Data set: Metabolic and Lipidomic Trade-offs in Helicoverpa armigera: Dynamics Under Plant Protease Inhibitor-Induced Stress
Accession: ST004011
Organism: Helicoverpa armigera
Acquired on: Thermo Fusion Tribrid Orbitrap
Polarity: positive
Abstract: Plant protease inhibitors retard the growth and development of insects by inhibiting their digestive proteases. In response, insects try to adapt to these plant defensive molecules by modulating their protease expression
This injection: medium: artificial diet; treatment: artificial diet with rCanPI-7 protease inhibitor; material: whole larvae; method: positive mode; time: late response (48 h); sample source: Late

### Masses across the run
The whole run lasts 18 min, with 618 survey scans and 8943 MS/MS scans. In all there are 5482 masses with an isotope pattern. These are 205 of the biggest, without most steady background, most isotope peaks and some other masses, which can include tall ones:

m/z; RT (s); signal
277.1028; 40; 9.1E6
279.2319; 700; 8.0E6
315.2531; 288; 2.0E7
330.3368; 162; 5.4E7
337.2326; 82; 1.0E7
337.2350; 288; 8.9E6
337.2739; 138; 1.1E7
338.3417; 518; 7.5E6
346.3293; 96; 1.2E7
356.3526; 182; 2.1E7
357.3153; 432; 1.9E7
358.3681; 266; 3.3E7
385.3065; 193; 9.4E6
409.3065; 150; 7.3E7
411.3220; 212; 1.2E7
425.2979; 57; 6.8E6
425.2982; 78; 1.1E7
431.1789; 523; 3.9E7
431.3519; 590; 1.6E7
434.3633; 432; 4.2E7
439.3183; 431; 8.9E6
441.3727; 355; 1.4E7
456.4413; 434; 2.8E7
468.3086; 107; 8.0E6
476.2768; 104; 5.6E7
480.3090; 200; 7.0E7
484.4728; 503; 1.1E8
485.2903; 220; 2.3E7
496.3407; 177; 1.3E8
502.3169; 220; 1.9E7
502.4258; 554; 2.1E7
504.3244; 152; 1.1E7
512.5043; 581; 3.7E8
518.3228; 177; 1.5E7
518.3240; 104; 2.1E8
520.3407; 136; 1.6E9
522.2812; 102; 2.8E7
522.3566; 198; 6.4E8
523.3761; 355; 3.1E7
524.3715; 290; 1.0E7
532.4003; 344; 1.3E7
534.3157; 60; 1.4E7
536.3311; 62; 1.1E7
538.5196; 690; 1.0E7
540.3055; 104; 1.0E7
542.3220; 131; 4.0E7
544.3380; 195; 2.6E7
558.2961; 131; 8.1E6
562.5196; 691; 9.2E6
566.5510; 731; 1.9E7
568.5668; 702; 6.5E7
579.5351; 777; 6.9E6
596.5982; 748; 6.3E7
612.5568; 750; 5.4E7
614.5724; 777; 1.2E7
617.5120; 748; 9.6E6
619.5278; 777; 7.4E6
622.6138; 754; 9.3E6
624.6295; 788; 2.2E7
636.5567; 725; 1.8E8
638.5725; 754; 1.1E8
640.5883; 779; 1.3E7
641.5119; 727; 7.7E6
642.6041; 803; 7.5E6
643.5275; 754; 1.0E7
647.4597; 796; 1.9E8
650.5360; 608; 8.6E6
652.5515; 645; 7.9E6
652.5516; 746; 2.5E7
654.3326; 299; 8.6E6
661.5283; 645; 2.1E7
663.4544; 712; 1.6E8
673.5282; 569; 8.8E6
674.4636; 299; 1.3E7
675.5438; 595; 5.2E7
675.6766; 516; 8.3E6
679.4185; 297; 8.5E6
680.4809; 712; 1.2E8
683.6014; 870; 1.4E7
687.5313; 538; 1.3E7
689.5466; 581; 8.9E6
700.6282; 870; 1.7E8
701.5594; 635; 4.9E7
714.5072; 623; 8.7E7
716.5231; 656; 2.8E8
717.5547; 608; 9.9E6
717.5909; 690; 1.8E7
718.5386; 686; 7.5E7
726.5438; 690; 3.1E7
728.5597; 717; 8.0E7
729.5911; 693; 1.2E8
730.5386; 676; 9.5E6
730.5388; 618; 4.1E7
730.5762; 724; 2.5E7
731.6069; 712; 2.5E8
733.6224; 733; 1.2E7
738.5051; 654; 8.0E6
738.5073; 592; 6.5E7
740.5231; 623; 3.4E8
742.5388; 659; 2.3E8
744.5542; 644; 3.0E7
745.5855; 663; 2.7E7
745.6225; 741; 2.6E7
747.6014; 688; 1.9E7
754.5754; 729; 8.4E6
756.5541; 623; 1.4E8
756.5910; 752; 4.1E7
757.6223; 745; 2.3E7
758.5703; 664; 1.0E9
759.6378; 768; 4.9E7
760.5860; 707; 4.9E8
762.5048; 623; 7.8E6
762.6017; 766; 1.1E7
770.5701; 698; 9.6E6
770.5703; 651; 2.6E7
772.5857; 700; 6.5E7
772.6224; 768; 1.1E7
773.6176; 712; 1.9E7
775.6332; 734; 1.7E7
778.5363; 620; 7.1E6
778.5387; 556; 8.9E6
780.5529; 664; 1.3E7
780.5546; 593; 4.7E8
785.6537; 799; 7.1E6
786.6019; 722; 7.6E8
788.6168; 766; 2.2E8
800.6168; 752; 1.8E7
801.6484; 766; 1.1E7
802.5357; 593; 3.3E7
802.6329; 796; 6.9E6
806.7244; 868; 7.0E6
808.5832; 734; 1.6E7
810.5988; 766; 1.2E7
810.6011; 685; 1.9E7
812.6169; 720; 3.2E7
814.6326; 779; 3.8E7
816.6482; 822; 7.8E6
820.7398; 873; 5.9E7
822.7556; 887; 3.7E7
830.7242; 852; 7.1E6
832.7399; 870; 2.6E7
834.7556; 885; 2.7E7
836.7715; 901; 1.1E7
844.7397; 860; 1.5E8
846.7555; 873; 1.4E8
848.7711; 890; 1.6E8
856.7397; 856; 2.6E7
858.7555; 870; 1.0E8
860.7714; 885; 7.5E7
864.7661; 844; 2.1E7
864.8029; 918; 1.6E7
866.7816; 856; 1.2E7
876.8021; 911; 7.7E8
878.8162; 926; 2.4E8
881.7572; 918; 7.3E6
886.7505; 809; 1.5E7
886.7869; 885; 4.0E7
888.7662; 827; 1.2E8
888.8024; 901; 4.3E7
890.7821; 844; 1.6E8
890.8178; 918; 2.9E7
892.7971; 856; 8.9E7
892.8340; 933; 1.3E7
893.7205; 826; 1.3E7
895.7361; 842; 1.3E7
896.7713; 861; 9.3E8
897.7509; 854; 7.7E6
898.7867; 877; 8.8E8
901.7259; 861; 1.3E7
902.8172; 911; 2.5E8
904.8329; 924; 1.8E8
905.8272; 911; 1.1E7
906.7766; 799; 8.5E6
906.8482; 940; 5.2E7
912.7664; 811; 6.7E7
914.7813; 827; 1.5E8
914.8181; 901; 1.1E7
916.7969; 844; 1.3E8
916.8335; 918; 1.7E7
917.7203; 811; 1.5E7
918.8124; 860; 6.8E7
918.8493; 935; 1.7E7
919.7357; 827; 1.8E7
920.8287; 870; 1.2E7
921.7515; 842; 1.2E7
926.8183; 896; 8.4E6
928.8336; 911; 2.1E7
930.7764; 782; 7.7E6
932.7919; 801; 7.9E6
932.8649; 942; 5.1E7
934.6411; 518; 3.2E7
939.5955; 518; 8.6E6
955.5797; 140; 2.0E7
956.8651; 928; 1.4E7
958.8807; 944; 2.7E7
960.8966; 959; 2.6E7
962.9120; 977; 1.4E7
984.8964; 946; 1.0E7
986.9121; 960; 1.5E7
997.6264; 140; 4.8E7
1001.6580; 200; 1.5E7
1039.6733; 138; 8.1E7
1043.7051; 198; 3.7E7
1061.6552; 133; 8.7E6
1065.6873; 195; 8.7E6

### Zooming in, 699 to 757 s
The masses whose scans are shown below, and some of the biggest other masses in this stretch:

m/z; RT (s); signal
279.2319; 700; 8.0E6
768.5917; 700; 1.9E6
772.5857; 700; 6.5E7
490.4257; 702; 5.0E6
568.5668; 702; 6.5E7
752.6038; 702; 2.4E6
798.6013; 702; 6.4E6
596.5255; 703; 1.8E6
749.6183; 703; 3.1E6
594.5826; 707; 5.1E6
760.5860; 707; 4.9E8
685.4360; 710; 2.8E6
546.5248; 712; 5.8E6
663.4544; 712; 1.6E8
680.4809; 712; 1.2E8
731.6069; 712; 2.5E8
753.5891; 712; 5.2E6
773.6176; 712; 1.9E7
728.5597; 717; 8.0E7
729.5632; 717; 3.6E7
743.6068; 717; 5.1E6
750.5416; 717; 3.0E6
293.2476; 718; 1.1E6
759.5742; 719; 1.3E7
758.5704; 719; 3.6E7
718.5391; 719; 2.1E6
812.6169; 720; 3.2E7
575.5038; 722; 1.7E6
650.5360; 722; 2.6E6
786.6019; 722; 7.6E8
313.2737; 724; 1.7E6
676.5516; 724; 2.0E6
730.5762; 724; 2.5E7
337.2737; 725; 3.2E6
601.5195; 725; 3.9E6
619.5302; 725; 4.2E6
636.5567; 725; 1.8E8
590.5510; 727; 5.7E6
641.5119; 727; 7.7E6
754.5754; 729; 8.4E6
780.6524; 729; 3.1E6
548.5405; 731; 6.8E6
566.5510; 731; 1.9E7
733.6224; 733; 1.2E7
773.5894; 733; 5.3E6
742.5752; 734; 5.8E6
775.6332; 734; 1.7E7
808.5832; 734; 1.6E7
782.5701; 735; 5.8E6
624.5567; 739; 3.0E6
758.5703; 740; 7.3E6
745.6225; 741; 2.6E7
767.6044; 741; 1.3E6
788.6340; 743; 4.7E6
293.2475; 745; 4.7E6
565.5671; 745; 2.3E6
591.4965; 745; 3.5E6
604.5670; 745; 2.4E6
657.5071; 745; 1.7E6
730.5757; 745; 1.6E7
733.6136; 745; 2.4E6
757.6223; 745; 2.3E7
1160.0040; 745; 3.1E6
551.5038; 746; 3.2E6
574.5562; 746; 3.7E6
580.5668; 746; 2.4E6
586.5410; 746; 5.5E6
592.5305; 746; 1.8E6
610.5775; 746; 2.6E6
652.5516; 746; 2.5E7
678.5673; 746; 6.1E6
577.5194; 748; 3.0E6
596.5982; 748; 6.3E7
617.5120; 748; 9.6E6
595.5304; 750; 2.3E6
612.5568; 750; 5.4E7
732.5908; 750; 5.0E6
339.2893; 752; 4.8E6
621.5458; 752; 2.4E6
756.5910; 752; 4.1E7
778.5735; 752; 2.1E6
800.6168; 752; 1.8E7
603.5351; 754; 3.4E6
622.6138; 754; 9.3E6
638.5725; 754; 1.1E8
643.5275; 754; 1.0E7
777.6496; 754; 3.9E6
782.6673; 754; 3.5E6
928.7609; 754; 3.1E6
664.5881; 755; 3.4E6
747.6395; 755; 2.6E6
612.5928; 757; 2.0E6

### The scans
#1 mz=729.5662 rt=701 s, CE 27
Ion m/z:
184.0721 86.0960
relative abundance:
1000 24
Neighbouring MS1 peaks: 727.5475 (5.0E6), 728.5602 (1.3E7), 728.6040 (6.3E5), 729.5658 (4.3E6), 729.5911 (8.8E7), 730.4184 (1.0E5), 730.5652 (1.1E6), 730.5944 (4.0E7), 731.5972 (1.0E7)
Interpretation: Tentative composition C41H79NO7P+. The selected precursor is its M+1 isotope peak. The spectrum may be mixed.

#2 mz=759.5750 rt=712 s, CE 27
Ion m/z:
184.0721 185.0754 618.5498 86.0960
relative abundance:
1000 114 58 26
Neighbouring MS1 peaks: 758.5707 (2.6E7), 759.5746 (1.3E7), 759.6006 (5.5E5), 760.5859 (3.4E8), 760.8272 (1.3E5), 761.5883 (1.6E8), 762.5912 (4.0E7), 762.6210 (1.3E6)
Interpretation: The ion is C42H81NO8P+. Class: Glycerophospholipids. The selected precursor is its M+1 isotope peak.

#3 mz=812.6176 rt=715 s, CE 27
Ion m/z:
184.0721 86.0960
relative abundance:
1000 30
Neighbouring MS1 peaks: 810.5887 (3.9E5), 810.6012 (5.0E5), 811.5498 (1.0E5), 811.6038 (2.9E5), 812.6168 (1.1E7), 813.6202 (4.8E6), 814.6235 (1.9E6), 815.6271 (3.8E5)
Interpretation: Lipid PC 38:3 (C46H86NO8P, [M+H]+); chains and positions are not fixed.
Annotated peaks:
  184.0721 = C5H15NO4P+

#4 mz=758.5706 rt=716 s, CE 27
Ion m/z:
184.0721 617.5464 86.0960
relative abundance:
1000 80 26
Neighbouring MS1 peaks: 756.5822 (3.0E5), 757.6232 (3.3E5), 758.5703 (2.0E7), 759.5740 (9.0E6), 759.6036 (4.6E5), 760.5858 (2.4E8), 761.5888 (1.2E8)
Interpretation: The ion is C42H81NO8P+. Class: Glycerophospholipids.
Annotated peaks:
  184.0721 = C5H15NO4P+
  617.5464 = C40H73O4+

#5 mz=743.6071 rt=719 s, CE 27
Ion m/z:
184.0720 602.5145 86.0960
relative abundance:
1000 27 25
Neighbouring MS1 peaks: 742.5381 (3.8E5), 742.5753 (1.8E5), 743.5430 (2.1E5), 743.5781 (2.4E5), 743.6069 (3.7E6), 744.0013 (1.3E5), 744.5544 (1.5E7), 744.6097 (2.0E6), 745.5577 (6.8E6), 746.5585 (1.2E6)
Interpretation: [M+H]+ of SM 37:2;O2, C42H83N2O6P (rule-based lipid annotation).
Annotated peaks:
  184.0720 = C5H15NO4P+

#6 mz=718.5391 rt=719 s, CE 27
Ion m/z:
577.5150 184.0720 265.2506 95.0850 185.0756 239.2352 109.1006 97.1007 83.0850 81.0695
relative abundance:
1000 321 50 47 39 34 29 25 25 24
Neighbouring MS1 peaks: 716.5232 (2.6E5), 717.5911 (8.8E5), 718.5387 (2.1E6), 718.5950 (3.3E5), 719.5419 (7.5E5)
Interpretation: The ion is C39H77NO8P+. Class: Glycerophospholipids.
Annotated peaks:
  95.0850 = C7H11+
  184.0720 = C5H15NO4P+
  265.2506 = C18H33O+
  577.5150 = C37H69O4+

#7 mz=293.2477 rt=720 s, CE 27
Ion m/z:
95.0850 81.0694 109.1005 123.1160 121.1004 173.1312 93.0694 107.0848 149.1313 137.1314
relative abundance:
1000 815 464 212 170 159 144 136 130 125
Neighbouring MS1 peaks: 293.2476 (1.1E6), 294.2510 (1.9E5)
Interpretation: C19H33O2+; most likely C19H32O2 as [M+H]+. No structure assigned. Class: Fatty Acyls.
Annotated peaks:
  81.0694 = C6H9+
  93.0694 = C7H9+
  95.0850 = C7H11+
  107.0848 = C8H11+
  109.1005 = C8H13+
  121.1004 = C9H13+
  123.1160 = C9H15+
  137.1314 = C10H17+
  149.1313 = C11H17+

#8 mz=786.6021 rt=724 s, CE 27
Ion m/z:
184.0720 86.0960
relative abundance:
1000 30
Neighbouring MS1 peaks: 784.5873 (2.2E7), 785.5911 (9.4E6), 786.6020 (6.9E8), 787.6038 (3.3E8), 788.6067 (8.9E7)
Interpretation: The ion is C44H85NO8P+. Class: Glycerophospholipids.
Annotated peaks:
  184.0720 = C5H15NO4P+

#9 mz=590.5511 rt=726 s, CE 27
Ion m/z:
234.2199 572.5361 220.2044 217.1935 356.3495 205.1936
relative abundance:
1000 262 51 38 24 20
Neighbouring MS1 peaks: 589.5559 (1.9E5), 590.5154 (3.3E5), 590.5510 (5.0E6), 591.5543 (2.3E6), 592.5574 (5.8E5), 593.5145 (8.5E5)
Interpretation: The ion is C38H72NO3+.
Annotated peaks:
  220.2044 = C15H26N+
  234.2199 = C16H28N+
  572.5361 = C38H70NO2+ (loss of H2O)

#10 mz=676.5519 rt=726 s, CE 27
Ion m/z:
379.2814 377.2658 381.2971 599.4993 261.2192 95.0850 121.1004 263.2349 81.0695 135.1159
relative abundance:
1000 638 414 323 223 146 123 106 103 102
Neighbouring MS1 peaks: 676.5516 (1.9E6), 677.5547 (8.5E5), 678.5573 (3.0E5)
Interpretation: C41H74NO6+; most likely C41H70O6 as [M+NH4]+. No structure assigned. Class: Glycerolipids.
Annotated peaks:
  81.0695 = C6H9+
  95.0850 = C7H11+
  121.1004 = C9H13+
  135.1159 = C10H15+
  261.2192 = C18H29O+
  263.2349 = C18H31O+
  377.2658 = C23H37O4+
  379.2814 = C23H39O4+
  381.2971 = C23H41O4+
  599.4993 = C39H67O4+ (loss of C2H7NO2)

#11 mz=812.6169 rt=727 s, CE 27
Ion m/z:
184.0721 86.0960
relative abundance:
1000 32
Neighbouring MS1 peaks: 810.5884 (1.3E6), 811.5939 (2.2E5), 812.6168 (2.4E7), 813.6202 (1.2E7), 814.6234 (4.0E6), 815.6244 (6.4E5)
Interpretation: Lipid PC 38:3 (C46H86NO8P, [M+H]+); chains and positions are not fixed.
Annotated peaks:
  184.0721 = C5H15NO4P+

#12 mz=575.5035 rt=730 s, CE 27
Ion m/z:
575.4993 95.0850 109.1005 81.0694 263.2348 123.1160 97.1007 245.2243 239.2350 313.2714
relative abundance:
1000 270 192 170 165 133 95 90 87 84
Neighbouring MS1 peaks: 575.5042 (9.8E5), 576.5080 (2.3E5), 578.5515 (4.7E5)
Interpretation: The ion is C37H67O4+. Class: Glycerolipids.
Annotated peaks:
  81.0694 = C6H9+
  95.0850 = C7H11+
  97.1007 = C7H13+
  109.1005 = C8H13+
  123.1160 = C9H15+
  239.2350 = C16H31O+
  245.2243 = C18H29+
  263.2348 = C18H31O+
  313.2714 = C19H37O3+
  575.4993 = precursor

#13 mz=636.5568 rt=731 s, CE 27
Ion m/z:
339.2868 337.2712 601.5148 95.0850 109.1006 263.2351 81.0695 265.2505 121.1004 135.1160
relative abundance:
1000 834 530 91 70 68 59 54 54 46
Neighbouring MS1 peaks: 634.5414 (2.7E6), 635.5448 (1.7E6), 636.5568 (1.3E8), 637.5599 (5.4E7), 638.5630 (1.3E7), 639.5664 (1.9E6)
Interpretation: diacylglycerol; DG 18:1_18:2; C39H70O5; [M+NH4]+.
Annotated peaks:
  81.0695 = C6H9+
  95.0850 = C7H11+
  109.1006 = C8H13+
  121.1004 = C9H13+
  135.1160 = C10H15+
  263.2351 = C18H31O+
  265.2505 = C18H33O+
  337.2712 = C21H37O3+
  339.2868 = C21H39O3+
  601.5148 = C39H69O4+ (loss of H2O + NH3)

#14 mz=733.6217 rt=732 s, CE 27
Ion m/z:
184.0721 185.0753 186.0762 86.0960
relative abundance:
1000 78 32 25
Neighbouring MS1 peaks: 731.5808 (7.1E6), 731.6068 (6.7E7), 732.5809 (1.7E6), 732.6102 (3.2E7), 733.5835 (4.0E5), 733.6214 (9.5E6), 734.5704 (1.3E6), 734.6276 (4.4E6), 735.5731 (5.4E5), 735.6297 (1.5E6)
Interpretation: [M+H]+ of SM 36:0;O2, C41H85N2O6P (rule-based lipid annotation). Only the total of carbons and double bonds is known.
Annotated peaks:
  184.0721 = C5H15NO4P+

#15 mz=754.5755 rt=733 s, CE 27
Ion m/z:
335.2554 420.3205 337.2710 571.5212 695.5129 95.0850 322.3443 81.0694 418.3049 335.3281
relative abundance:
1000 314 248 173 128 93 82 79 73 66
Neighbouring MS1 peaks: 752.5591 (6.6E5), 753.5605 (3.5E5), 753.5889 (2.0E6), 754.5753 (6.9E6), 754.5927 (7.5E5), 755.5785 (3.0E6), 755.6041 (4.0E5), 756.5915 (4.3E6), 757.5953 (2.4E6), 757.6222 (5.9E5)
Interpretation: The ion is C43H81NO7P+. Class: Glycerophospholipids.
Annotated peaks:
  81.0694 = C6H9+
  95.0850 = C7H11+
  322.3443 = C22H44N+
  335.2554 = C21H35O3+
  335.3281 = C23H43O+
  337.2710 = C21H37O3+
  418.3049 = C22H45NO4P+
  420.3205 = C22H47NO4P+
  571.5212 = C42H67+

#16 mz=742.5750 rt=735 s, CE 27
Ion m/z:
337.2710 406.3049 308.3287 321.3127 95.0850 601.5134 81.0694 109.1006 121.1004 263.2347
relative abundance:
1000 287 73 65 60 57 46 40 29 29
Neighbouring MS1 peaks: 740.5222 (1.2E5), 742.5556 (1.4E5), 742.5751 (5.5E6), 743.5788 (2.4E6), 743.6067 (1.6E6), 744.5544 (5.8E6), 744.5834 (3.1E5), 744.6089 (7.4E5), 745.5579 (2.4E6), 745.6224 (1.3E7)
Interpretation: The ion is C42H81NO7P+. Class: Glycerophospholipids.
Annotated peaks:
  81.0694 = C6H9+
  95.0850 = C7H11+
  109.1006 = C8H13+
  308.3287 = C21H42N+
  321.3127 = C22H41O+
  337.2710 = C21H37O3+
  406.3049 = C21H45NO4P+
  601.5134 = C39H69O4+

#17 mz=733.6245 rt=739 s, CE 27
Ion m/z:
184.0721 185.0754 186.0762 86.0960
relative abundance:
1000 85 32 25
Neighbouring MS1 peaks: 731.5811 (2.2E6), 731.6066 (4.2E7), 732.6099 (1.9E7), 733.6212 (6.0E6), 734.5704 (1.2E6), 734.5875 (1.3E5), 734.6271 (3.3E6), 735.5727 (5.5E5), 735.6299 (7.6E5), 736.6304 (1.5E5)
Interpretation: Level 3: SM 36:0;O2 | C41H85N2O6P | [M+H]+.
Annotated peaks:
  184.0721 = C5H15NO4P+

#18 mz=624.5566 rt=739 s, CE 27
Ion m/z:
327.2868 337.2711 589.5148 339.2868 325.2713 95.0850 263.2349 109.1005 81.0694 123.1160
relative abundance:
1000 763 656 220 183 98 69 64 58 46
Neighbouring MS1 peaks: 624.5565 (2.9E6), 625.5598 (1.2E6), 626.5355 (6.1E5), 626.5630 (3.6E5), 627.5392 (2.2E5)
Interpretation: Level 3: DG 17:0_18:2 | C38H70O5 | [M+NH4]+.
Annotated peaks:
  81.0694 = C6H9+
  95.0850 = C7H11+
  109.1005 = C8H13+
  123.1160 = C9H15+
  263.2349 = C18H31O+
  325.2713 = C20H37O3+
  327.2868 = C20H39O3+
  337.2711 = C21H37O3+
  339.2868 = C21H39O3+
  589.5148 = C38H69O4+ (loss of H2O + NH3)

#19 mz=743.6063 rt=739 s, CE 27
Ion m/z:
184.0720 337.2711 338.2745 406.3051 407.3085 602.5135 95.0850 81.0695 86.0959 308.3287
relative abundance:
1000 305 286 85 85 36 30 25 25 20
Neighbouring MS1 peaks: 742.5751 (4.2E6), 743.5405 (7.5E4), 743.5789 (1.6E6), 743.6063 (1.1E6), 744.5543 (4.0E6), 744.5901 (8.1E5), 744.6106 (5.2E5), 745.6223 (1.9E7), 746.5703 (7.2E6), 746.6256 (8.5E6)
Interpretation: C42H84N2O6P+; most likely C42H83N2O6P as [M+H]+. No structure assigned.
Annotated peaks:
  184.0720 = C5H15NO4P+
  337.2711 = C21H37O3+
  406.3051 = C21H45NO4P+

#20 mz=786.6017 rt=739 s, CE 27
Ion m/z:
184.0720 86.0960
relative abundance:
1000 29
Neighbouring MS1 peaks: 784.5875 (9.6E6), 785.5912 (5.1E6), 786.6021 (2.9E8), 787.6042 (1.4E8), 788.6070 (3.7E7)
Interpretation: The ion is C44H85NO8P+. Class: Glycerophospholipids.
Annotated peaks:
  184.0720 = C5H15NO4P+

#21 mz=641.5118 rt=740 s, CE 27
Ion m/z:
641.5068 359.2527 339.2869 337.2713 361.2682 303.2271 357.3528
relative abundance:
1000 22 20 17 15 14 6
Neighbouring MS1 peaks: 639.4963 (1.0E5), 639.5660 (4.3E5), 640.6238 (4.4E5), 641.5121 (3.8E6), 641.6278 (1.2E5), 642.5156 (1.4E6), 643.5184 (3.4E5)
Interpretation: Comes out with scan 13, and the two masses fit one molecule, C39H70O5, as [M+NH4]+ there and [M+Na]+ here. So this ion is probably C39H70NaO5+.
Annotated peaks:
  303.2271 = C18H32NaO2+
  337.2713 = C21H37O3+
  339.2869 = C21H39O3+
  359.2527 = C21H36NaO3+
  361.2682 = C21H38NaO3+
  641.5068 = precursor

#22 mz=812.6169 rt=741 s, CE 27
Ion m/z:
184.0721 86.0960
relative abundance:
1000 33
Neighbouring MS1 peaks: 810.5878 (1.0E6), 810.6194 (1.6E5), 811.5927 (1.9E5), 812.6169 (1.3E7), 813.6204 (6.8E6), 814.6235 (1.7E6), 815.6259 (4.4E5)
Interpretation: Lipid PC 38:3 (C46H86NO8P, [M+H]+); chains and positions are not fixed.
Annotated peaks:
  184.0721 = C5H15NO4P+

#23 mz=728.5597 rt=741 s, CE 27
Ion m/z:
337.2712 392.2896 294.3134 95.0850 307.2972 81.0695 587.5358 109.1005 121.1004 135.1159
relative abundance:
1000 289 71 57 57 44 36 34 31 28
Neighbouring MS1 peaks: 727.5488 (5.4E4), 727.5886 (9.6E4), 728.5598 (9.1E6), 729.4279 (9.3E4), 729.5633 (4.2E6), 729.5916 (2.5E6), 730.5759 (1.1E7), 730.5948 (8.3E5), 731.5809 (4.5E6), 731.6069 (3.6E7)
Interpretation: The ion is C41H79NO7P+. Class: Glycerophospholipids.
Annotated peaks:
  81.0695 = C6H9+
  95.0850 = C7H11+
  294.3134 = C20H40N+
  307.2972 = C21H39O+
  337.2712 = C21H37O3+
  392.2896 = C20H43NO4P+

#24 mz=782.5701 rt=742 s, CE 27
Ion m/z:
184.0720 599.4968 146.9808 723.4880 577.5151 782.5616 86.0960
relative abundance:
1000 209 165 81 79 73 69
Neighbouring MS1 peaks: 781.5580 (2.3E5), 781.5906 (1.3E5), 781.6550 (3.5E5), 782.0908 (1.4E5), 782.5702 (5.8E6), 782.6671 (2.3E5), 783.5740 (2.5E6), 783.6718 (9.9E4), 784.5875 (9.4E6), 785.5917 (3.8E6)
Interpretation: PC 34:1, C42H82NO8P, [M+Na]+ (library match). Compound class: phosphatidylcholine.
Annotated peaks:
  86.0960 = C5H12N+
  146.9808 = C2H5NaO4P+
  782.5616 = precursor

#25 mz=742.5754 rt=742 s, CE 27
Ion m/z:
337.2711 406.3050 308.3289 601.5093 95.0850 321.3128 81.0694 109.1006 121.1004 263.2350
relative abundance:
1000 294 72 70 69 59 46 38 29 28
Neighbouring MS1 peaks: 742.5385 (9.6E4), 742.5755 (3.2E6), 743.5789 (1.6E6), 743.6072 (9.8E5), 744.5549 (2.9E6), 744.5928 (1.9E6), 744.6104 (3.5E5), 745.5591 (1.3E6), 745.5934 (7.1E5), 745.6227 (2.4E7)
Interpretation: The ion is C42H81NO7P+. Class: Glycerophospholipids.
Annotated peaks:
  81.0694 = C6H9+
  95.0850 = C7H11+
  308.3289 = C21H42N+
  321.3128 = C22H41O+
  337.2711 = C21H37O3+
  406.3050 = C21H45NO4P+

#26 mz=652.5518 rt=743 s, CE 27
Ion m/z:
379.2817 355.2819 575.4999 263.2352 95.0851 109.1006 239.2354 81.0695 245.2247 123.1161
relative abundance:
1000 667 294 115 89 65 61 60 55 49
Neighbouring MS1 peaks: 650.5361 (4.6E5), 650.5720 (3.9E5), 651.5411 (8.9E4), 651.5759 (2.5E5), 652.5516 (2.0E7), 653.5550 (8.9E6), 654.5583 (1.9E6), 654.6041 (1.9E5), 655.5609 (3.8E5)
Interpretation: Tentative composition C39H74NO6+.
Annotated peaks:
  81.0695 = C6H9+
  95.0851 = C7H11+
  109.1006 = C8H13+
  123.1161 = C9H15+
  239.2354 = C16H31O+
  245.2247 = C18H29+
  263.2352 = C18H31O+
  355.2819 = C21H39O4+
  379.2817 = C23H39O4+
  575.4999 = C37H67O4+ (loss of C2H7NO2)

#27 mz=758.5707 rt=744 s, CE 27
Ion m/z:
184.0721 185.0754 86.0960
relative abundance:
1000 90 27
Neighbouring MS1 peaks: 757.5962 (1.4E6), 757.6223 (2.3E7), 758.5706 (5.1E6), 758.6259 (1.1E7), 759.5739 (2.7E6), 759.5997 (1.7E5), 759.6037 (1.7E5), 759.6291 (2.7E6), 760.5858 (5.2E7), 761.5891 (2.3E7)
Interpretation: C42H81NO8P+; most likely C42H80NO8P as [M+H]+. No structure assigned. Class: Glycerophospholipids.
Annotated peaks:
  184.0721 = C5H15NO4P+

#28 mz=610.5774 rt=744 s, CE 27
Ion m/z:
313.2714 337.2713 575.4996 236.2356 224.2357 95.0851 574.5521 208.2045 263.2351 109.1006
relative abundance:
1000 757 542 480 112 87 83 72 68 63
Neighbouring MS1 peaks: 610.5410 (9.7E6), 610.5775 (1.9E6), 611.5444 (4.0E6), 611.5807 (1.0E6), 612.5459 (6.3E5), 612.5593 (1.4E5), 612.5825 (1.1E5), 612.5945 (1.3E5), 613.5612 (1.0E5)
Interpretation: The ion is C38H76NO4+.
Annotated peaks:
  95.0851 = C7H11+
  109.1006 = C8H13+
  208.2045 = C14H26N+
  224.2357 = C15H30N+
  236.2356 = C16H30N+
  263.2351 = C18H31O+
  313.2714 = C19H37O3+
  574.5521 = C38H72NO2+ (loss of 2 H2O)

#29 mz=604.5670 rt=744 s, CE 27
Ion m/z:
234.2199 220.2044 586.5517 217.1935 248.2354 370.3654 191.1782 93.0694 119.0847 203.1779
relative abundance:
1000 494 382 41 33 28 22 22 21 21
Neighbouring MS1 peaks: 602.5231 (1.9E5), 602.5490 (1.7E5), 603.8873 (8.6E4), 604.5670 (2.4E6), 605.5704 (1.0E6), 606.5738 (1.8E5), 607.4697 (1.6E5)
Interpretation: The ion is C39H74NO3+.
Annotated peaks:
  217.1935 = C16H25+
  220.2044 = C15H26N+
  234.2199 = C16H28N+
  586.5517 = C39H72NO2+ (loss of H2O)

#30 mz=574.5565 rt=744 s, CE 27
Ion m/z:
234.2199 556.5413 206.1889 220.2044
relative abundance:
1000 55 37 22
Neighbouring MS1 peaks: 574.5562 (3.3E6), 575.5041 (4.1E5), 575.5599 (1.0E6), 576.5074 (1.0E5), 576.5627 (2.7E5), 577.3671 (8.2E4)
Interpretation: The ion is C38H72NO2+.
Annotated peaks:
  234.2199 = C16H28N+
  556.5413 = C38H70NO+ (loss of H2O)

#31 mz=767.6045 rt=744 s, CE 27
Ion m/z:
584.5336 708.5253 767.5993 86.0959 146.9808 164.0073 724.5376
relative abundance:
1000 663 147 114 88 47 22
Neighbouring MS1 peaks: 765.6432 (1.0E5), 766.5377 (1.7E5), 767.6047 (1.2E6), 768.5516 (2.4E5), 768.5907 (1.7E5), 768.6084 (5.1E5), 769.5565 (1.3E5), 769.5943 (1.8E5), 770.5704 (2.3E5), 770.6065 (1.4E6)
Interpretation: Lipid SM 37:1;O2 (C42H85N2O6P, [M+Na]+); chains and positions are not fixed. Another ion of the same compound would help confirm this.
Annotated peaks:
  86.0959 = C5H12N+
  146.9808 = C2H5NaO4P+
  164.0073 = C2H8NNaO4P+
  584.5336 = C37H71NNaO2+
  708.5253 = C39H76NNaO6P+ (loss of C3H9N)
  767.5993 = precursor

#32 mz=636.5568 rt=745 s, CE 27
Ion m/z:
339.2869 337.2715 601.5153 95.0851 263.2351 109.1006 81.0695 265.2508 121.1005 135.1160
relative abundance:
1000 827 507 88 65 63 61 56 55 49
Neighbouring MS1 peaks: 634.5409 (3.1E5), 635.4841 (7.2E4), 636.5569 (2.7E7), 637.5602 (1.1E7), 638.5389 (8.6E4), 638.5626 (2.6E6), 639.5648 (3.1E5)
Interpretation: Lipid: DG 18:1_18:2 (C39H70O5, [M+NH4]+).
Annotated peaks:
  81.0695 = C6H9+
  95.0851 = C7H11+
  109.1006 = C8H13+
  121.1005 = C9H13+
  135.1160 = C10H15+
  263.2351 = C18H31O+
  265.2508 = C18H33O+
  337.2715 = C21H37O3+
  339.2869 = C21H39O3+
  601.5153 = C39H69O4+ (loss of H2O + NH3)

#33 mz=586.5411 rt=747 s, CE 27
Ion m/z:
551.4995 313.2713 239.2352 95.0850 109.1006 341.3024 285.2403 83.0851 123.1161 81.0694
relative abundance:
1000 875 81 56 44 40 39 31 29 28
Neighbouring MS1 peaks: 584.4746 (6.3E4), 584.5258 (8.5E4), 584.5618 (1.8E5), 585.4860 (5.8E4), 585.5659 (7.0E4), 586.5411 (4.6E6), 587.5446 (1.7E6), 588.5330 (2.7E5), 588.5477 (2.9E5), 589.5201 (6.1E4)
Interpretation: [M+NH4]+ of DG 16:0_16:0, C35H68O5 (rule-based lipid annotation).
Annotated peaks:
  95.0850 = C7H11+
  109.1006 = C8H13+
  239.2352 = C16H31O+
  313.2713 = C19H37O3+
  551.4995 = C35H67O4+ (loss of H2O + NH3)

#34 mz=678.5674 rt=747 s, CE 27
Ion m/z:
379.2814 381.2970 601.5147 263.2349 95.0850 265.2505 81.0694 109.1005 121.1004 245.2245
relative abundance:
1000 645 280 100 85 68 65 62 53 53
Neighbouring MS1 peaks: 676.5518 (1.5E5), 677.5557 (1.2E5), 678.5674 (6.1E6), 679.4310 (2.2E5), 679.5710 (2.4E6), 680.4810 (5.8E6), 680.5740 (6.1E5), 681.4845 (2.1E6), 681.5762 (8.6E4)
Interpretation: Tentative composition C41H76NO6+.
Annotated peaks:
  81.0694 = C6H9+
  95.0850 = C7H11+
  109.1005 = C8H13+
  121.1004 = C9H13+
  245.2245 = C18H29+
  263.2349 = C18H31O+
  265.2505 = C18H33O+
  379.2814 = C23H39O4+
  381.2970 = C23H41O4+
  601.5147 = C39H69O4+ (loss of C2H7NO2)

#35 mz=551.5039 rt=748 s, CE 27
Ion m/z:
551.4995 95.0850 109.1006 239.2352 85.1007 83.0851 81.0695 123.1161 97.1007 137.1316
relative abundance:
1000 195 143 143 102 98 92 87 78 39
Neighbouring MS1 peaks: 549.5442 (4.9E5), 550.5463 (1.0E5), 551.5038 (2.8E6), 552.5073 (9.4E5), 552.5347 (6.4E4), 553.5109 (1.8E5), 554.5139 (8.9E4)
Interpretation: Comes out with scan 33, and together they fit one molecule, C35H68O5, as [M+NH4]+ there and [M+H-H2O]+ here. So this ion is probably C35H67O4+.
Annotated peaks:
  81.0695 = C6H9+
  83.0851 = C6H11+
  85.1007 = C6H13+
  95.0850 = C7H11+
  97.1007 = C7H13+
  109.1006 = C8H13+
  123.1161 = C9H15+
  137.1316 = C10H17+
  239.2352 = C16H31O+
  551.4995 = precursor

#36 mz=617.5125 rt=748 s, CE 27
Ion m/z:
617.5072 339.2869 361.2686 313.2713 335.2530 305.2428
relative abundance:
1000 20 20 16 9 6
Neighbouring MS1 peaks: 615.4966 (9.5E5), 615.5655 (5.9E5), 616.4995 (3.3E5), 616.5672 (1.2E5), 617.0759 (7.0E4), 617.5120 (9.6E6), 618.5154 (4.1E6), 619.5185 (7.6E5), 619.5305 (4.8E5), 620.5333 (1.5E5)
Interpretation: The ion is C37H70NaO5+. Class: Glycerolipids.
Annotated peaks:
  305.2428 = C18H34NaO2+
  313.2713 = C19H37O3+
  335.2530 = C19H36NaO3+
  339.2869 = C21H39O3+
  361.2686 = C21H38NaO3+
  617.5072 = precursor

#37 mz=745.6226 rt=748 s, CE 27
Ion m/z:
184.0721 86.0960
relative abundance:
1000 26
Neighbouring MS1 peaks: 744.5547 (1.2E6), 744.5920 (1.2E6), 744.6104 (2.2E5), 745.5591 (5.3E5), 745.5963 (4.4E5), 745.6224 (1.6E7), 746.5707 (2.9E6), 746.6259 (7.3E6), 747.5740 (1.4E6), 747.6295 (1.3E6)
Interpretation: Elutes with scan 31, and the two masses fit one molecule, C42H85N2O6P, as [M+Na]+ there and [M+H]+ here. The ion is then C42H86N2O6P+.
Annotated peaks:
  184.0721 = C5H15NO4P+

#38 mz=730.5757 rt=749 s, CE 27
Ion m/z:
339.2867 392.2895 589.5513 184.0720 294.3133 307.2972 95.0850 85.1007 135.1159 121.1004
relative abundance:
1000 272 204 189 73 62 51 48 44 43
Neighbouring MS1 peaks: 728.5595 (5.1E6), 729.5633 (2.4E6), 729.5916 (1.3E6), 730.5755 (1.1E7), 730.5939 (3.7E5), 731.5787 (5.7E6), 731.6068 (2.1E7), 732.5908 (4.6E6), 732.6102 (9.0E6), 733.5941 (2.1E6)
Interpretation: The ion is C41H81NO7P+. Class: Glycerophospholipids.
Annotated peaks:
  85.1007 = C6H13+
  95.0850 = C7H11+
  121.1004 = C9H13+
  135.1159 = C10H15+
  184.0720 = C5H15NO4P+
  294.3133 = C20H40N+
  307.2972 = C21H39O+
  339.2867 = C21H39O3+
  392.2895 = C20H43NO4P+
  589.5513 = C39H73O3+

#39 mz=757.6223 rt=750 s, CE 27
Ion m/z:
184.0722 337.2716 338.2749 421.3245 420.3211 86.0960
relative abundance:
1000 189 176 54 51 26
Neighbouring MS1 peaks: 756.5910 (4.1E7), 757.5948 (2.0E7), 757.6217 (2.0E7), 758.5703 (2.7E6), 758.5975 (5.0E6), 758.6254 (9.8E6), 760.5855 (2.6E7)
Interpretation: C43H86N2O6P+; most likely C43H85N2O6P as [M+H]+. No structure assigned. Class: Sphingolipids.
Annotated peaks:
  184.0722 = C5H15NO4P+
  337.2716 = C21H37O3+
  420.3211 = C22H47NO4P+

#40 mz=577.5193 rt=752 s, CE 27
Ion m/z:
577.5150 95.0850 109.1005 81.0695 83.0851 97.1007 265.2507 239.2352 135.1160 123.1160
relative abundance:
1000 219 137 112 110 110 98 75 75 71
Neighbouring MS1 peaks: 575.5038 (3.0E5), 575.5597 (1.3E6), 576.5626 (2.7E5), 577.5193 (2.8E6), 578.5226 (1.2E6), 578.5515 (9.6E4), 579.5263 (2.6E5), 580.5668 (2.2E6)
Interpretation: The ion is C37H69O4+. Class: Glycerolipids.
Annotated peaks:
  81.0695 = C6H9+
  83.0851 = C6H11+
  95.0850 = C7H11+
  97.1007 = C7H13+
  109.1005 = C8H13+
  123.1160 = C9H15+
  135.1160 = C10H15+
  239.2352 = C16H31O+
  265.2507 = C18H33O+
  577.5150 = precursor

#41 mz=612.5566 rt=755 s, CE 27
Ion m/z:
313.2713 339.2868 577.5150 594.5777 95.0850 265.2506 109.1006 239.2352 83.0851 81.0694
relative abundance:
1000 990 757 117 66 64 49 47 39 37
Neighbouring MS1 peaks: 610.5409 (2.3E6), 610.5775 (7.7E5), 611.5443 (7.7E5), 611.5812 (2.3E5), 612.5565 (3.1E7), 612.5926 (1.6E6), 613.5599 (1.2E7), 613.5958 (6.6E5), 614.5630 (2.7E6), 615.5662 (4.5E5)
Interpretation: Elutes with scan 36, and together they fit one molecule, C37H70O5, as [M+Na]+ there and [M+NH4]+ here. [M+NH4]+ of DG 16:0_18:1, C37H70O5 (rule-based lipid annotation).
Annotated peaks:
  95.0850 = C7H11+
  109.1006 = C8H13+
  239.2352 = C16H31O+
  265.2506 = C18H33O+
  313.2713 = C19H37O3+
  339.2868 = C21H39O3+
  577.5150 = C37H69O4+ (loss of H2O + NH3)

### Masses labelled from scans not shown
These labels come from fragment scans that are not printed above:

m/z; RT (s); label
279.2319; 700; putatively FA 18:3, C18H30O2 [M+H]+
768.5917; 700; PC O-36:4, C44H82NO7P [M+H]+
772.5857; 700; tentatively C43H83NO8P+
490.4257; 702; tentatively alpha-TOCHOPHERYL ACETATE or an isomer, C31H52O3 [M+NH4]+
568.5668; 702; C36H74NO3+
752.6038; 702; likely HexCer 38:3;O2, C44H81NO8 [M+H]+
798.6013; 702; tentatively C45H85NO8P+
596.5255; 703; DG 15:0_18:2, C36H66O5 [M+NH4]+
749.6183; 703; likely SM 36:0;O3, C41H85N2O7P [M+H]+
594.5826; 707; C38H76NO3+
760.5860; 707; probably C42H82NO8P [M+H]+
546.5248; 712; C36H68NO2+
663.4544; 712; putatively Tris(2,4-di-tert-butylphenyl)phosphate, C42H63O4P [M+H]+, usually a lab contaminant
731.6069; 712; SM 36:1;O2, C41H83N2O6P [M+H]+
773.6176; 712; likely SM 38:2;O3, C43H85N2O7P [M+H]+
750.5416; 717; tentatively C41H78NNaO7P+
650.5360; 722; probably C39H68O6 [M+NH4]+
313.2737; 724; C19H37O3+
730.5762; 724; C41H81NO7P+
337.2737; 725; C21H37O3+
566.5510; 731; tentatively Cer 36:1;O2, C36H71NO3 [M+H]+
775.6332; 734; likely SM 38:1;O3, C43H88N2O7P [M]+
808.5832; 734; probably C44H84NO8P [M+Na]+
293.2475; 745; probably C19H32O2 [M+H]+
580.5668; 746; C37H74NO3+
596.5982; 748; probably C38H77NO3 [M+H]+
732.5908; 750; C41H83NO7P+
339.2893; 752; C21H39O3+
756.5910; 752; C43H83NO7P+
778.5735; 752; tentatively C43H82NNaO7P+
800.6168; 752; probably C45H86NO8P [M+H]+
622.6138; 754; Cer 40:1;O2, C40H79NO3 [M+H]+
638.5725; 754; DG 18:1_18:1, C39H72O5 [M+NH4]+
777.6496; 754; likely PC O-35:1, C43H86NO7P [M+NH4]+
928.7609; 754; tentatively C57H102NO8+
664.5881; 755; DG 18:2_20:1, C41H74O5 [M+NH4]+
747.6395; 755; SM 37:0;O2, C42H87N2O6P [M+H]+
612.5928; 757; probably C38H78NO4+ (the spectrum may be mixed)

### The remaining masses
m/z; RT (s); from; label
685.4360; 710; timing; probably [M+Na]+ of the molecule that gives 663.4544 (putatively Tris(2,4-di-tert-butylphenyl)phosphate), usually a lab contaminant
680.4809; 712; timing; probably [M+NH4]+ of the molecule that gives 663.4544 (putatively Tris(2,4-di-tert-butylphenyl)phosphate), usually a lab contaminant
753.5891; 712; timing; probably [M+Na]+ of the molecule that gives 731.6069 (SM 36:1;O2)
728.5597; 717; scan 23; C41H79NO7P+
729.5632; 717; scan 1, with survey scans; probably an isotope peak of 728.5597
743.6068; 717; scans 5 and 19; SM 37:2;O2, C42H83N2O6P [M+H]+
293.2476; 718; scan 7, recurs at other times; probably C19H32O2 [M+H]+ (perhaps background, or a peak's tail)
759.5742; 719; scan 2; perhaps an isotope peak of C42H81NO8P+
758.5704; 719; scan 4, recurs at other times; C42H81NO8P+ (perhaps background, or a peak's tail)
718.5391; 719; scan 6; C39H77NO8P+
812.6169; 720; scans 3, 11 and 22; PC 38:3, C46H86NO8P [M+H]+
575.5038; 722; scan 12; C37H67O4+
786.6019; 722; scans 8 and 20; C44H85NO8P+
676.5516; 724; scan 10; probably C41H70O6 [M+NH4]+
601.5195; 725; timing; probably [M+H-H2O]+ of the molecule that gives 636.5567 (DG 18:1_18:2)
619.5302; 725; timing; probably [M+H]+ of the molecule that gives 636.5567 (DG 18:1_18:2)
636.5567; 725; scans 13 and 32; DG 18:1_18:2, C39H70O5 [M+NH4]+
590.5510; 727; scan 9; C38H72NO3+
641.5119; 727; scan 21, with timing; probably [M+Na]+ of the molecule that gives 636.5567 (DG 18:1_18:2)
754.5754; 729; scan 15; C43H81NO7P+
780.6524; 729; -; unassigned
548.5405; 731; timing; probably [M+H-H2O]+ of the molecule that gives 566.5510 (tentatively Cer 36:1;O2)
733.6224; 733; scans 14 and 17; SM 36:0;O2, C41H85N2O6P [M+H]+
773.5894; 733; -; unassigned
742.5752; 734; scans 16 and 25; C42H81NO7P+
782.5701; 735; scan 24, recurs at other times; putatively PC 34:1, C42H82NO8P [M+Na]+ (perhaps background, or a peak's tail)
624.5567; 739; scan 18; DG 17:0_18:2, C38H70O5 [M+NH4]+
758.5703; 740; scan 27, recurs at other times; probably C42H80NO8P [M+H]+ (perhaps background, or a peak's tail)
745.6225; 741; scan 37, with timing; probably [M+H]+ of the molecule that gives 767.6044 (likely SM 37:1;O2)
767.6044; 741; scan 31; likely SM 37:1;O2, C42H85N2O6P [M+Na]+
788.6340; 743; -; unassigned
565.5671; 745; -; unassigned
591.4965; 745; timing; probably [M+Na]+ of the molecule that gives 586.5410 (DG 16:0_16:0)
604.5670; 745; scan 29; C39H74NO3+
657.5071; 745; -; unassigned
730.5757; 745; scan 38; C41H81NO7P+
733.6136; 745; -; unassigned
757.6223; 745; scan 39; probably C43H85N2O6P [M+H]+
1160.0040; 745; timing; probably [2M+Na]+ of the molecule that gives 586.5410 (DG 16:0_16:0)
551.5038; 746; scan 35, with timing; probably [M+H-H2O]+ of the molecule that gives 586.5410 (DG 16:0_16:0)
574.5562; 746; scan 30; C38H72NO2+
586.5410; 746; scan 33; DG 16:0_16:0, C35H68O5 [M+NH4]+
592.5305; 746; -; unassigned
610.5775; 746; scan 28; C38H76NO4+
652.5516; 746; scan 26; tentatively C39H74NO6+
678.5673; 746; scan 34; tentatively C41H76NO6+
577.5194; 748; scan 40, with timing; probably [M+H-H2O]+ of the molecule that gives 612.5568 (DG 16:0_18:1)
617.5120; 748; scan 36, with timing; probably [M+Na]+ of the molecule that gives 612.5568 (DG 16:0_18:1)
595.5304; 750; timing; probably [M+H]+ of the molecule that gives 612.5568 (DG 16:0_18:1)
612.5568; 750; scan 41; DG 16:0_18:1, C37H70O5 [M+NH4]+
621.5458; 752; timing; probably [M+H]+ of the molecule that gives 638.5725 (DG 18:1_18:1)
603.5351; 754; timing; probably [M+H-H2O]+ of the molecule that gives 638.5725 (DG 18:1_18:1)
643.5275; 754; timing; probably [M+Na]+ of the molecule that gives 638.5725 (DG 18:1_18:1)
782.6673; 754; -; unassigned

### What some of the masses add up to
- At 712 s, 2 masses probably come from one molecule, SM 36:1;O2 (C41H83N2O6P): 731.6069 [M+H]+ and 753.5891 [M+Na]+.
- At 712 s, 3 masses probably come from one molecule, putatively Tris(2,4-di-tert-butylphenyl)phosphate (C42H63O4P), usually a lab contaminant: 663.4544 [M+H]+, 685.4360 [M+Na]+ and 680.4809 [M+NH4]+.
- At 725 s, 4 masses probably come from one molecule, DG 18:1_18:2 (C39H70O5): 636.5567 [M+NH4]+, 619.5302 [M+H]+, 641.5119 [M+Na]+ and 601.5195 [M+H-H2O]+.
- At 731 s, 2 masses probably come from one molecule, tentatively Cer 36:1;O2 (C36H71NO3): 566.5510 [M+H]+ and 548.5405 [M+H-H2O]+.
- At 741 s, 2 masses probably come from one molecule, likely SM 37:1;O2 (C42H85N2O6P): 767.6044 [M+Na]+ and 745.6225 [M+H]+.
- At 746 s, 4 masses probably come from one molecule, DG 16:0_16:0 (C35H68O5): 586.5410 [M+NH4]+, 591.4965 [M+Na]+, 551.5038 [M+H-H2O]+ and 1160.0040 [2M+Na]+.
- At 750 s, 4 masses probably come from one molecule, DG 16:0_18:1 (C37H70O5): 612.5568 [M+NH4]+, 595.5304 [M+H]+, 617.5120 [M+Na]+ and 577.5194 [M+H-H2O]+.
- At 754 s, 4 masses probably come from one molecule, DG 18:1_18:1 (C39H72O5): 638.5725 [M+NH4]+, 621.5458 [M+H]+, 643.5275 [M+Na]+ and 603.5351 [M+H-H2O]+.